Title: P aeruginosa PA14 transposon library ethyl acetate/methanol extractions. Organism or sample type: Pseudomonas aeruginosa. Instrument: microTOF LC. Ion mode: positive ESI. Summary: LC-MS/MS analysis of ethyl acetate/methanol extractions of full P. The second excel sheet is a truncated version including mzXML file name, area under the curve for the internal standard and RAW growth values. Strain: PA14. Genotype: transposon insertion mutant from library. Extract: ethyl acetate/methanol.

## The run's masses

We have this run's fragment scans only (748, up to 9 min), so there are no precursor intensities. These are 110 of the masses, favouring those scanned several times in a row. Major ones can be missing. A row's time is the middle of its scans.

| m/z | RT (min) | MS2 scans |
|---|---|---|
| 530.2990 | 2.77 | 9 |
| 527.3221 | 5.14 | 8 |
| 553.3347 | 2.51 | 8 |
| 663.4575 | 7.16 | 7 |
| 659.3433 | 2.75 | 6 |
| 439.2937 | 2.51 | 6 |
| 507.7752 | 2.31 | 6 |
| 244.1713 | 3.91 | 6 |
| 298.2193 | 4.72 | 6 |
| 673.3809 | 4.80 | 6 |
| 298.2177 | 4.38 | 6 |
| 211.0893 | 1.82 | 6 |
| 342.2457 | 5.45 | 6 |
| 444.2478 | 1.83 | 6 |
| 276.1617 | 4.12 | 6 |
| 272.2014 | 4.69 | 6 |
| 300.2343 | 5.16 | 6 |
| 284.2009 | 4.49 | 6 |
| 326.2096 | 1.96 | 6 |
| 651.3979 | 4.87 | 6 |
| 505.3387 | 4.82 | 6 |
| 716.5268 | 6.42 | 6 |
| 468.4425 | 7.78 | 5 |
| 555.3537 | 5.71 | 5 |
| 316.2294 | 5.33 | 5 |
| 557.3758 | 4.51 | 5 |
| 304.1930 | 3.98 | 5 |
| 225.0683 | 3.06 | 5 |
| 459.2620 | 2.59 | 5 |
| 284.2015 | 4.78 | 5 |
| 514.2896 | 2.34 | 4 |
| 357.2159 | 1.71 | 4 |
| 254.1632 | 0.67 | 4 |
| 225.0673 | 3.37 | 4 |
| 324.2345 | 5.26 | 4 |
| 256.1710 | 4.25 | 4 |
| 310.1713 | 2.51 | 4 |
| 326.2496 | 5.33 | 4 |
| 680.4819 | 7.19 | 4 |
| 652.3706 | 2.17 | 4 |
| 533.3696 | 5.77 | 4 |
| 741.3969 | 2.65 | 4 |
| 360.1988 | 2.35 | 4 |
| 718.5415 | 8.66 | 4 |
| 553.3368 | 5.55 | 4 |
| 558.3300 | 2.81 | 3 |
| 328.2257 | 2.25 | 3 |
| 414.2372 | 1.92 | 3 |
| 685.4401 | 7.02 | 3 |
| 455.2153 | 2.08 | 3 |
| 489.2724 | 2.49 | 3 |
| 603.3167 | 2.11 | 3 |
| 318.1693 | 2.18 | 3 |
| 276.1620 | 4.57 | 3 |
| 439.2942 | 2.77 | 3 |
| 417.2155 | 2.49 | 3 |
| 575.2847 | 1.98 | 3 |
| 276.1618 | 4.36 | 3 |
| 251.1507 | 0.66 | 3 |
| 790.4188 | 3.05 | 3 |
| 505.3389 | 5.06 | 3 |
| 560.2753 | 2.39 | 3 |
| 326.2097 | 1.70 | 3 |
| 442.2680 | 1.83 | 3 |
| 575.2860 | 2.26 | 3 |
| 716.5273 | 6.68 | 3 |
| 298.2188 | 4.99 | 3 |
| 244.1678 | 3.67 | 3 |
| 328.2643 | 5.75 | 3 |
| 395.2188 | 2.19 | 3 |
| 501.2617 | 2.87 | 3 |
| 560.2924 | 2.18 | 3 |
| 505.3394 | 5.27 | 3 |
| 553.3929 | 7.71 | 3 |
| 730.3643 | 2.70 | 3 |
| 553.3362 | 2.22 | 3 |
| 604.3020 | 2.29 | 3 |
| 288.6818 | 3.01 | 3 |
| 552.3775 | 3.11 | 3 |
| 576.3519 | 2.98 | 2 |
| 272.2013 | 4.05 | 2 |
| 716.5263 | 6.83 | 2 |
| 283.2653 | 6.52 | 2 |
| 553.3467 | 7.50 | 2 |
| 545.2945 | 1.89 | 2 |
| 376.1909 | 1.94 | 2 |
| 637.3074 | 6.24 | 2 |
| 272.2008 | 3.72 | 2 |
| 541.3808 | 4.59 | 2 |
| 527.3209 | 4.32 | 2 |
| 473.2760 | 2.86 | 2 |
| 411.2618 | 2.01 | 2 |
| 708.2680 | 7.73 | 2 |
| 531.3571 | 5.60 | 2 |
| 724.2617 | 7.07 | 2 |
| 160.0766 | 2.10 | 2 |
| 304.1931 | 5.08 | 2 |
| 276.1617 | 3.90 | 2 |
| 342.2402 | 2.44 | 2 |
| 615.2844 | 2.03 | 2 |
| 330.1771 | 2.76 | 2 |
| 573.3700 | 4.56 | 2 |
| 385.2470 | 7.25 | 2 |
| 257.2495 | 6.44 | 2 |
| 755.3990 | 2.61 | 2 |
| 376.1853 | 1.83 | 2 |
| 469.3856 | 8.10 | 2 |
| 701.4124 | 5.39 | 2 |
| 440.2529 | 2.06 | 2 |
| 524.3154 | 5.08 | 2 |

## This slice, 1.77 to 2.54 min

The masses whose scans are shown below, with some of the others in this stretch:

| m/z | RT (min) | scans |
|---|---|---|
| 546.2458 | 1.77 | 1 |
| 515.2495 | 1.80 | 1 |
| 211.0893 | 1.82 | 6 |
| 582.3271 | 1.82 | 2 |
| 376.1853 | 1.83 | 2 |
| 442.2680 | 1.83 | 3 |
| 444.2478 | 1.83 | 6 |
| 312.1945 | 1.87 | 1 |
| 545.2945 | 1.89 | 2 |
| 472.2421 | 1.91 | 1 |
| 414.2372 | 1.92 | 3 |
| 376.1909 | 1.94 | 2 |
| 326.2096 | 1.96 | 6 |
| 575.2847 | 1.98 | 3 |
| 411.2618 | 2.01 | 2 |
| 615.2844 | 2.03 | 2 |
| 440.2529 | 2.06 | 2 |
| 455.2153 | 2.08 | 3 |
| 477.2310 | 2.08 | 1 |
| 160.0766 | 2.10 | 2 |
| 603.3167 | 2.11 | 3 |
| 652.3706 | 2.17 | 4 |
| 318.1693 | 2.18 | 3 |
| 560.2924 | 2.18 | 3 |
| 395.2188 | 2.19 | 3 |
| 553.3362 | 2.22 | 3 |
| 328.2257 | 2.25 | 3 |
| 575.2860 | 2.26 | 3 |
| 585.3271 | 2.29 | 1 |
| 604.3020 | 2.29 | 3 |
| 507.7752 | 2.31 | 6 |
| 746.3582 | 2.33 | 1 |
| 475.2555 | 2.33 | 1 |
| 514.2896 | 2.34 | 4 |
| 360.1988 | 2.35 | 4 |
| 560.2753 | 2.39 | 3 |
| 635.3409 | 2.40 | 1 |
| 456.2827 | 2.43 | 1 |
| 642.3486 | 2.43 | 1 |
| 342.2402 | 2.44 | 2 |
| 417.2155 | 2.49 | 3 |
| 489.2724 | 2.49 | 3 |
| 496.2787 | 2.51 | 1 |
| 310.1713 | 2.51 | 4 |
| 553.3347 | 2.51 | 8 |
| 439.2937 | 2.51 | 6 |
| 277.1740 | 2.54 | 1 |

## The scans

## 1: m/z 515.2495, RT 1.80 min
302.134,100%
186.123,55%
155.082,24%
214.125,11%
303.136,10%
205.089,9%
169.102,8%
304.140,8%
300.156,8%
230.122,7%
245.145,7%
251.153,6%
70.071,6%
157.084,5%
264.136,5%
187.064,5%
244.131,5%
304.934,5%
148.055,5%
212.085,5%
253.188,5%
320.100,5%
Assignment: Likely formula C21H34N6O9 ([M+H]+, ion C21H35N6O9+). (p = 0.83). Class: Carboxylic acids and derivatives. A better scan would help confirm this.
Possible structures for C21H34N6O9 [M+H]+ (probability):
CC(C)C(NC(=O)C(N)CC(N)=O)C(=O)N1CCCC1C(=O)NCC(=O)NC(CCC(=O)O)C(=O)O (in silico), p=0.17
other, p=0.83

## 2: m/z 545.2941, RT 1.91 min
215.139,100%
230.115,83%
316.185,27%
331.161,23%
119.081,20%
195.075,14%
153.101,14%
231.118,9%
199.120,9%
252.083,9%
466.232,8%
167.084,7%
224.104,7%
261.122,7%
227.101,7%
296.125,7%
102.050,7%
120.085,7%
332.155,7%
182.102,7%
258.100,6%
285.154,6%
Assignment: Likely formula C23H40N6O9 ([M+H]+, ion C23H41N6O9+). A better scan would help confirm this. (p = 0.85).
Possible structures for C23H40N6O9 [M+H]+ (probability):
CC(C)C(NC(=O)C1CCCN1C(=O)C(NC(=O)C(CCC(N)=O)NC(=O)C(N)C(C)O)C(C)O)C(=O)O (in silico), p=0.15
other, p=0.85

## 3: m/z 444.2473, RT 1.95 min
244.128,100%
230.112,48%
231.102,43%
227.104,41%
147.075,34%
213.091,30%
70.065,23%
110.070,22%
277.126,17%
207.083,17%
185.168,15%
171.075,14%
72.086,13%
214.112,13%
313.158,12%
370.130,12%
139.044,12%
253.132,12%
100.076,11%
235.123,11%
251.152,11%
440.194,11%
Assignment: Likely formula C19H33N5O7 ([M+H]+, ion C19H34N5O7+). A better scan would help confirm this. (p = 0.84).
Possible structures for C19H33N5O7 [M+H]+ (probability):
CC(C)C(NC(=O)C1CCCN1C(=O)C(NC(=O)C(N)CCC(N)=O)C(C)O)C(=O)O (in silico), p=0.11
other, p=0.89

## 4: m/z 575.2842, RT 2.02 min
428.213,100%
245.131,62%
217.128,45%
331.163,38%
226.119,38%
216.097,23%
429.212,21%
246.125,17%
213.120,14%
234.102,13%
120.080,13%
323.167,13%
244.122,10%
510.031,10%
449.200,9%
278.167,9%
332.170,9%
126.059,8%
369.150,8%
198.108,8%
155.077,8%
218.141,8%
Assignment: [M+H]+ of C27H38N6O8; a weak lead is NC(=O)CCC(NC(=O)C1CCCN1C(=O)C1CCCN1C(=O)C(N)Cc1ccccc1)C(=O)NC(CO)C(=O)O or something close to it. (p = 0.68) Class: Polypeptides. A better scan would help confirm this.

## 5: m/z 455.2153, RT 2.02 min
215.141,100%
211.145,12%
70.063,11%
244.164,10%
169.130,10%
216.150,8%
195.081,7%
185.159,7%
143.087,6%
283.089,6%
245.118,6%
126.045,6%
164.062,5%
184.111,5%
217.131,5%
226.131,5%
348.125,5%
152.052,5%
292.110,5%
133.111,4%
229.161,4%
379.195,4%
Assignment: Likely formula C20H30N4O8 ([M+H]+, ion C20H31N4O8+). A better scan would help confirm this. (p = 0.86).
Possible structures for C20H30N4O8 [M+H]+ (probability):
CC(C)C(NC(=O)C1CCCN1C(=O)C(CCC(=O)O)NC(=O)C1CCC(=O)N1)C(=O)O (in silico), p=0.13
other, p=0.87

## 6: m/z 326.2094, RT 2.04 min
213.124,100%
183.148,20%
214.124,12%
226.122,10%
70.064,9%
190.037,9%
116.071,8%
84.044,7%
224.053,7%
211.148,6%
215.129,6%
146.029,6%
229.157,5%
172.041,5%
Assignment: Best ion formula, uncertain: C16H28N3O4+. (p = 0.65).
Possible structures for C16H27N3O4 [M+H]+ (probability):
Ile-Pro-Pro, CCC(C)C(N)C(=O)N1CCCC1C(=O)N1CCCC1C(=O)O, p=0.31
Leu-Pro-Pro, CC(C)CC(N)C(=O)N1CCCC1C(=O)N1CCCC1C(=O)O, p=0.26
other, p=0.43

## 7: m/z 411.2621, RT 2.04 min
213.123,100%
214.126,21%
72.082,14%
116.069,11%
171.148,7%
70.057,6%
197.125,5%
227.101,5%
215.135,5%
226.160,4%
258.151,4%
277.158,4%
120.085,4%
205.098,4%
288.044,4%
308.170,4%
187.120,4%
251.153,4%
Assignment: [M+H]+ of C20H34N4O5; a weak lead is CC(C)C(N)C(=O)NC(C(=O)N1CCCC1C(=O)N1CCCC1C(=O)O)C(C)C or something close to it. (p = 0.63) Class: Polypeptides. A better scan would help confirm this.

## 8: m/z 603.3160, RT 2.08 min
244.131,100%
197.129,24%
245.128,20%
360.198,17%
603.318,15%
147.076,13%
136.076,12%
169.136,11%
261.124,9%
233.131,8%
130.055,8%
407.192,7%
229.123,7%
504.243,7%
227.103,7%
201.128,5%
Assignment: [M+H]+ of C29H42N6O8; probably CC(C)C(N)C(=O)N1CCCC1C(=O)NC(Cc1ccc(O)cc1)C(=O)N1CCCC1C(=O)NC(CCC(N)=O)C(=O)O or a near isomer. (p = 0.75) Class: Polypeptides.

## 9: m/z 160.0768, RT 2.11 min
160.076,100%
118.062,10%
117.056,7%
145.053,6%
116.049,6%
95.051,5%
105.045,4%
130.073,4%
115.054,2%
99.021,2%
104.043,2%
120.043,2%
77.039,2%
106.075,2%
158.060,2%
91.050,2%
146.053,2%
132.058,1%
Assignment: Likely formula C10H9NO ([M+H]+, ion C10H10NO+). (p = 0.89).
Possible structures for C10H9NO [M+H]+ (probability):
Hydroxymethylquinoline, Cc1cc(O)c2ccccc2n1, p=0.39
1-methyl-2-quinolinone, Cn1c(=O)ccc2ccccc21, p=0.05
1-(7H-cyclopenta[b]pyridin-5-yl)ethanone, CC(=O)C1=CCc2ncccc21, p=0.03
other, p=0.53

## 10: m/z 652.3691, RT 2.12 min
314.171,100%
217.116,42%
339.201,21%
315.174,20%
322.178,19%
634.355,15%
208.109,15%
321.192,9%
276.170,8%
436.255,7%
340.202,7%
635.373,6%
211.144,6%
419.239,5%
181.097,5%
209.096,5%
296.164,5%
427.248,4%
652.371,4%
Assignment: Likely formula C30H49N7O9 ([M+H]+, ion C30H50N7O9+). (p = 0.89). Class: Polypeptides.
Possible structures for C30H49N7O9 [M+H]+ (probability):
CC(C)CC(NC(=O)C1CCCN1C(=O)C(N)CCC(N)=O)C(=O)N1CCCC1C(=O)N1CCCC1C(=O)NC(C(=O)O)C(C)O (in silico), p=0.13
other, p=0.87

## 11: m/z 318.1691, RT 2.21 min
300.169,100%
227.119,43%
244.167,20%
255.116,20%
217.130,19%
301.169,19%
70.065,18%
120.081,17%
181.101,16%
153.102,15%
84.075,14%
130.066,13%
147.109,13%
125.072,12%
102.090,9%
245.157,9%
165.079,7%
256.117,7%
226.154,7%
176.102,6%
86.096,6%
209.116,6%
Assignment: Best ion formula, uncertain: C18H24NO4+. A better scan would help confirm this. Some main peaks are unassigned, so the spectrum may be mixed.

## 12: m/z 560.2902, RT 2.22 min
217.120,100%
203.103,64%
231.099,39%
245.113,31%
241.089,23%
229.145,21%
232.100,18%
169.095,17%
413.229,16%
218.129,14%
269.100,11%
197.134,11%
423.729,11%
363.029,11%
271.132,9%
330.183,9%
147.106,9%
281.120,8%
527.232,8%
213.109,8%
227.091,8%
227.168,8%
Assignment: Likely formula C24H41N5O10 ([M+H]+, ion C24H42N5O10+). (p = 0.92). Class: Polypeptides. A better scan would help confirm this.
Possible structures for C24H41N5O10 [M+H]+ (probability):
CCC(C)C(NC(=O)C(CCC(=O)O)NC(=O)C(N)C(C)O)C(=O)N1CCCC1C(=O)NC(C(=O)O)C(C)O (in silico), p=0.11
CC(C)CC(NC(=O)C(CCC(=O)O)NC(=O)C(N)C(C)O)C(=O)N1CCCC1C(=O)NC(C(=O)O)C(C)O (in silico), p=0.07
other, p=0.82

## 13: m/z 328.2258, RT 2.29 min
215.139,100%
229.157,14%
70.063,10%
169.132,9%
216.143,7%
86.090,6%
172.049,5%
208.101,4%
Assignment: Likely formula C16H29N3O4 ([M+H]+, ion C16H30N3O4+). (p = 0.94).
Possible structures for C16H29N3O4 [M+H]+ (probability):
Ile-Pro-Val, CCC(C)C(N)C(=O)N1CCCC1C(=O)NC(C(=O)O)C(C)C, p=0.29
Leu-Pro-Val, CC(C)CC(N)C(=O)N1CCCC1C(=O)NC(C(=O)O)C(C)C, p=0.10
CCC(C)C(NC(=O)C1CCCN1C(=O)C(N)C(C)C)C(=O)O, p=0.03
other, p=0.58

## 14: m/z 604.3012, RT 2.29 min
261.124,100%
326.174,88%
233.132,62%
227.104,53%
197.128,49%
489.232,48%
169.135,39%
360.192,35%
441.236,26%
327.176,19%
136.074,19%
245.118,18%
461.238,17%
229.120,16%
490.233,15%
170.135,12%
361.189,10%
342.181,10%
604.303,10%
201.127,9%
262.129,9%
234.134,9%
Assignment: [M+H]+ of C29H41N5O9; probably beta-casochemotide-1, CC(C)C(NC(=O)C1CCCN1C(=O)C(N)Cc1ccc(O)cc1)C(=O)NC(CCC(=O)O)C(=O)N1CCCC1C(=O)O or a near isomer. (p = 0.73) Class: Polypeptides.

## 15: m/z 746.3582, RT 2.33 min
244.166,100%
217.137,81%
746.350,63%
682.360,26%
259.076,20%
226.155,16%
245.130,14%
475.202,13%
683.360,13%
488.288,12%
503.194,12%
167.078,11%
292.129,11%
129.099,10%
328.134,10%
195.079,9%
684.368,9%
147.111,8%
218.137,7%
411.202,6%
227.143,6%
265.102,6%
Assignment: Likely formula C35H51N7O9S ([M+H]+, ion C35H52N7O9S+). (p = 0.89). Class: Polypeptides.
Possible structures for C35H51N7O9S [M+H]+ (probability):
CS(=O)CCC(NC(=O)C1CCC(=O)N1)C(=O)N1CCCC1C(=O)NC(Cc1ccccc1)C(=O)N1CCCC1C(=O)NC(CCCCN)C(=O)O (in silico), p=0.22
other, p=0.78

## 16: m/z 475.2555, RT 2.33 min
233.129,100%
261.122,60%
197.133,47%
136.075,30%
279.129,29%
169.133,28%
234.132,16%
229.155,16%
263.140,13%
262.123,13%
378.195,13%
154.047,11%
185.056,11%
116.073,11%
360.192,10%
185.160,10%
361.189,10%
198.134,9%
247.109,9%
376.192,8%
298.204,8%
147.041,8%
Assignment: Likely formula C24H34N4O6 ([M+H]+, ion C24H35N4O6+). (p = 0.88). Class: Polypeptides. A better scan would help confirm this.
Possible structures for C24H34N4O6 [M+H]+ (probability):
CC(C)C(N)C(=O)N1CCCC1C(=O)NC(Cc1ccc(O)cc1)C(=O)N1CCCC1C(=O)O (in silico), p=0.15
other, p=0.85

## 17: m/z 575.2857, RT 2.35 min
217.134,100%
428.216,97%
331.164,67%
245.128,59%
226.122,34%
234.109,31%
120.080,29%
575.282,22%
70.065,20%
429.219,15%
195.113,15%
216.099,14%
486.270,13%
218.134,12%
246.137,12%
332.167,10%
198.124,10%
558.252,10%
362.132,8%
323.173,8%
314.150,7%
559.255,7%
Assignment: Best ion formula, uncertain: C27H39N6O8+. A better scan would help confirm this. (p = 0.65).
Possible structures for C27H38N6O8 [M+H]+ (probability):
NC(=O)CCC(NC(=O)C1CCCN1C(=O)C1CCCN1C(=O)C(N)Cc1ccccc1)C(=O)NC(CO)C(=O)O, p=0.41
other, p=0.59

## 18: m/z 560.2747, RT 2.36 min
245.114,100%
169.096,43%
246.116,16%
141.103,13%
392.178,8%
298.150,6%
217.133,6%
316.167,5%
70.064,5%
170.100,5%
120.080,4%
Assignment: [M+H]+ of C27H37N5O8; probably CC(N)C(=O)N1CCCC1C(=O)NC(Cc1ccccc1)C(=O)N1CCCC1C(=O)NC(CCC(=O)O)C(=O)O or a near isomer. (p = 0.76) Class: Polypeptides.

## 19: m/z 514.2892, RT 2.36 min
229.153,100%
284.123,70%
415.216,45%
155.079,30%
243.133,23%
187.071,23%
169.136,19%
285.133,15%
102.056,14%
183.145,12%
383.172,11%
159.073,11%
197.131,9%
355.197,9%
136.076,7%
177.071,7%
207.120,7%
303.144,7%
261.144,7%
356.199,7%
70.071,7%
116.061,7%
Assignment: Likely formula C23H39N5O8 ([M+H]+, ion C23H40N5O8+). A better scan would help confirm this. (p = 0.90)

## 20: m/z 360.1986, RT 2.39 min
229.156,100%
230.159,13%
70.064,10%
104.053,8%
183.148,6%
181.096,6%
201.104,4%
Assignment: Likely formula C16H29N3O4S ([M+H]+, ion C16H30N3O4S+). A better scan would help confirm this. (p = 0.75).
Possible structures for C16H29N3O4S [M+H]+ (probability):
Met-Pro-Leu, CSCCC(N)C(=O)N1CCCC1C(=O)NC(CC(C)C)C(=O)O, p=0.14
Met-Pro-Ile, CCC(C)C(NC(=O)C1CCCN1C(=O)C(N)CCSC)C(=O)O, p=0.12
other, p=0.74

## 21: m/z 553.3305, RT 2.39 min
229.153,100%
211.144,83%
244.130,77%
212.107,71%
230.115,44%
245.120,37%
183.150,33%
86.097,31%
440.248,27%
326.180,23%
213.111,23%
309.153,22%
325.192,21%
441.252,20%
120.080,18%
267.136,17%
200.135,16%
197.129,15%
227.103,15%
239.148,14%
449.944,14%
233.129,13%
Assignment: Best ion formula, uncertain: C26H45N6O7+. (p = 0.73)

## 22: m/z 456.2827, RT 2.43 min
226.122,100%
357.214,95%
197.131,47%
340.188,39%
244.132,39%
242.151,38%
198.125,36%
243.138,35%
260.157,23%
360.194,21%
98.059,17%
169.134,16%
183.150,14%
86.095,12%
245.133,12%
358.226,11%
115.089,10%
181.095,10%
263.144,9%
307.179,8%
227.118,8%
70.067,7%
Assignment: Likely formula C21H37N5O6 ([M+H]+, ion C21H38N5O6+). A better scan would help confirm this. (p = 0.76).
Possible structures for C21H37N5O6 [M+H]+ (probability):
CC(C)CC(NC(=O)C(CCC(N)=O)NC(=O)C1CCCN1C(=O)C(N)C(C)C)C(=O)O (in silico), p=0.11
CCC(C)C(NC(=O)C(CCC(N)=O)NC(=O)C1CCCN1C(=O)C(N)C(C)C)C(=O)O (in silico), p=0.04
other, p=0.85

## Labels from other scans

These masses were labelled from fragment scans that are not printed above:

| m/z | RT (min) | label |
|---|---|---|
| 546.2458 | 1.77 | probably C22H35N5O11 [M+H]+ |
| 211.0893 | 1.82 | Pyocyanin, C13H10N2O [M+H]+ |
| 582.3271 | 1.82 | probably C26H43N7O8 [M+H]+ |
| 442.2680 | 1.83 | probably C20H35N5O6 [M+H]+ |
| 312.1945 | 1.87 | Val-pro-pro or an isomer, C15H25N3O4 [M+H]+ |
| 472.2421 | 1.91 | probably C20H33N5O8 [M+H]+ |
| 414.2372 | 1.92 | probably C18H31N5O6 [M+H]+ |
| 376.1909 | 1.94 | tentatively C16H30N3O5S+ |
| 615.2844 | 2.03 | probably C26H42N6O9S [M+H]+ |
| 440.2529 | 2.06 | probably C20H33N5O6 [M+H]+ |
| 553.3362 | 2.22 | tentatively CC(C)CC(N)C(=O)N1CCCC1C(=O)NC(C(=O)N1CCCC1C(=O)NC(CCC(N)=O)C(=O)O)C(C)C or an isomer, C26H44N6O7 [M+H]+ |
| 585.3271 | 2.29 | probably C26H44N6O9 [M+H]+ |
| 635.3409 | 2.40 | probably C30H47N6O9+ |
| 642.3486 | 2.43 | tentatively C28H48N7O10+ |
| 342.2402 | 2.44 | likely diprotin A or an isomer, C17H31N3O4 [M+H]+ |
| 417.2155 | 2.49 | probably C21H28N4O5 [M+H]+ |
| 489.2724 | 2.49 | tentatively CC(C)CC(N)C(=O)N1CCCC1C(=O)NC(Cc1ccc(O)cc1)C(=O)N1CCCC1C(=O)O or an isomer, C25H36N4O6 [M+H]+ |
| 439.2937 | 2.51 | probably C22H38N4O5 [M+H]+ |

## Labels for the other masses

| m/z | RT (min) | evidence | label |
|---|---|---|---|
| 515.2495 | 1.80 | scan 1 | probably C21H34N6O9 [M+H]+ |
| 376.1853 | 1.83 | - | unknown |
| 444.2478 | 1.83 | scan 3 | probably C19H33N5O7 [M+H]+ |
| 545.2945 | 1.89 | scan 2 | probably C23H40N6O9 [M+H]+ |
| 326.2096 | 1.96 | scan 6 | tentatively C16H28N3O4+ |
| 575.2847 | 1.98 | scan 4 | tentatively NC(=O)CCC(NC(=O)C1CCCN1C(=O)C1CCCN1C(=O)C(N)Cc1ccccc1)C(=O)NC(CO)C(=O)O or an isomer, C27H38N6O8 [M+H]+ |
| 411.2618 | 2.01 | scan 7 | tentatively CC(C)C(N)C(=O)NC(C(=O)N1CCCC1C(=O)N1CCCC1C(=O)O)C(C)C or an isomer, C20H34N4O5 [M+H]+ |
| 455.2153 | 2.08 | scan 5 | probably C20H30N4O8 [M+H]+ |
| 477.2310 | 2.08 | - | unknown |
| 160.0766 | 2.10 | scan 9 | probably C10H9NO [M+H]+ |
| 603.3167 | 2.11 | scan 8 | likely CC(C)C(N)C(=O)N1CCCC1C(=O)NC(Cc1ccc(O)cc1)C(=O)N1CCCC1C(=O)NC(CCC(N)=O)C(=O)O or an isomer, C29H42N6O8 [M+H]+ |
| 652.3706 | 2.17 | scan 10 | probably C30H49N7O9 [M+H]+ |
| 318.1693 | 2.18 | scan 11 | tentatively C18H24NO4+ (the spectrum may be mixed) |
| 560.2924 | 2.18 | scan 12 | probably C24H41N5O10 [M+H]+ |
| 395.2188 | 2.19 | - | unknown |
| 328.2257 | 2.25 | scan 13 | probably C16H29N3O4 [M+H]+ |
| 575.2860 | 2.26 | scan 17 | tentatively C27H39N6O8+ |
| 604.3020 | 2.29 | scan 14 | likely beta-casochemotide-1 or an isomer, C29H41N5O9 [M+H]+ |
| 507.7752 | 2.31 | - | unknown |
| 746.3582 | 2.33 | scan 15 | probably C35H51N7O9S [M+H]+ |
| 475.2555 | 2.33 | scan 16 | probably C24H34N4O6 [M+H]+ |
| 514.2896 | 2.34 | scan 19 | probably C23H39N5O8 [M+H]+ |
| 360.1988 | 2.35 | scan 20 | probably C16H29N3O4S [M+H]+ |
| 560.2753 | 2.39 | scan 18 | likely CC(N)C(=O)N1CCCC1C(=O)NC(Cc1ccccc1)C(=O)N1CCCC1C(=O)NC(CCC(=O)O)C(=O)O or an isomer, C27H37N5O8 [M+H]+ |
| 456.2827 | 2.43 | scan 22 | probably C21H37N5O6 [M+H]+ |
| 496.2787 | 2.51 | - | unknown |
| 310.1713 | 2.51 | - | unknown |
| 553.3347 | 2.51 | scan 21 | tentatively C26H45N6O7+ |
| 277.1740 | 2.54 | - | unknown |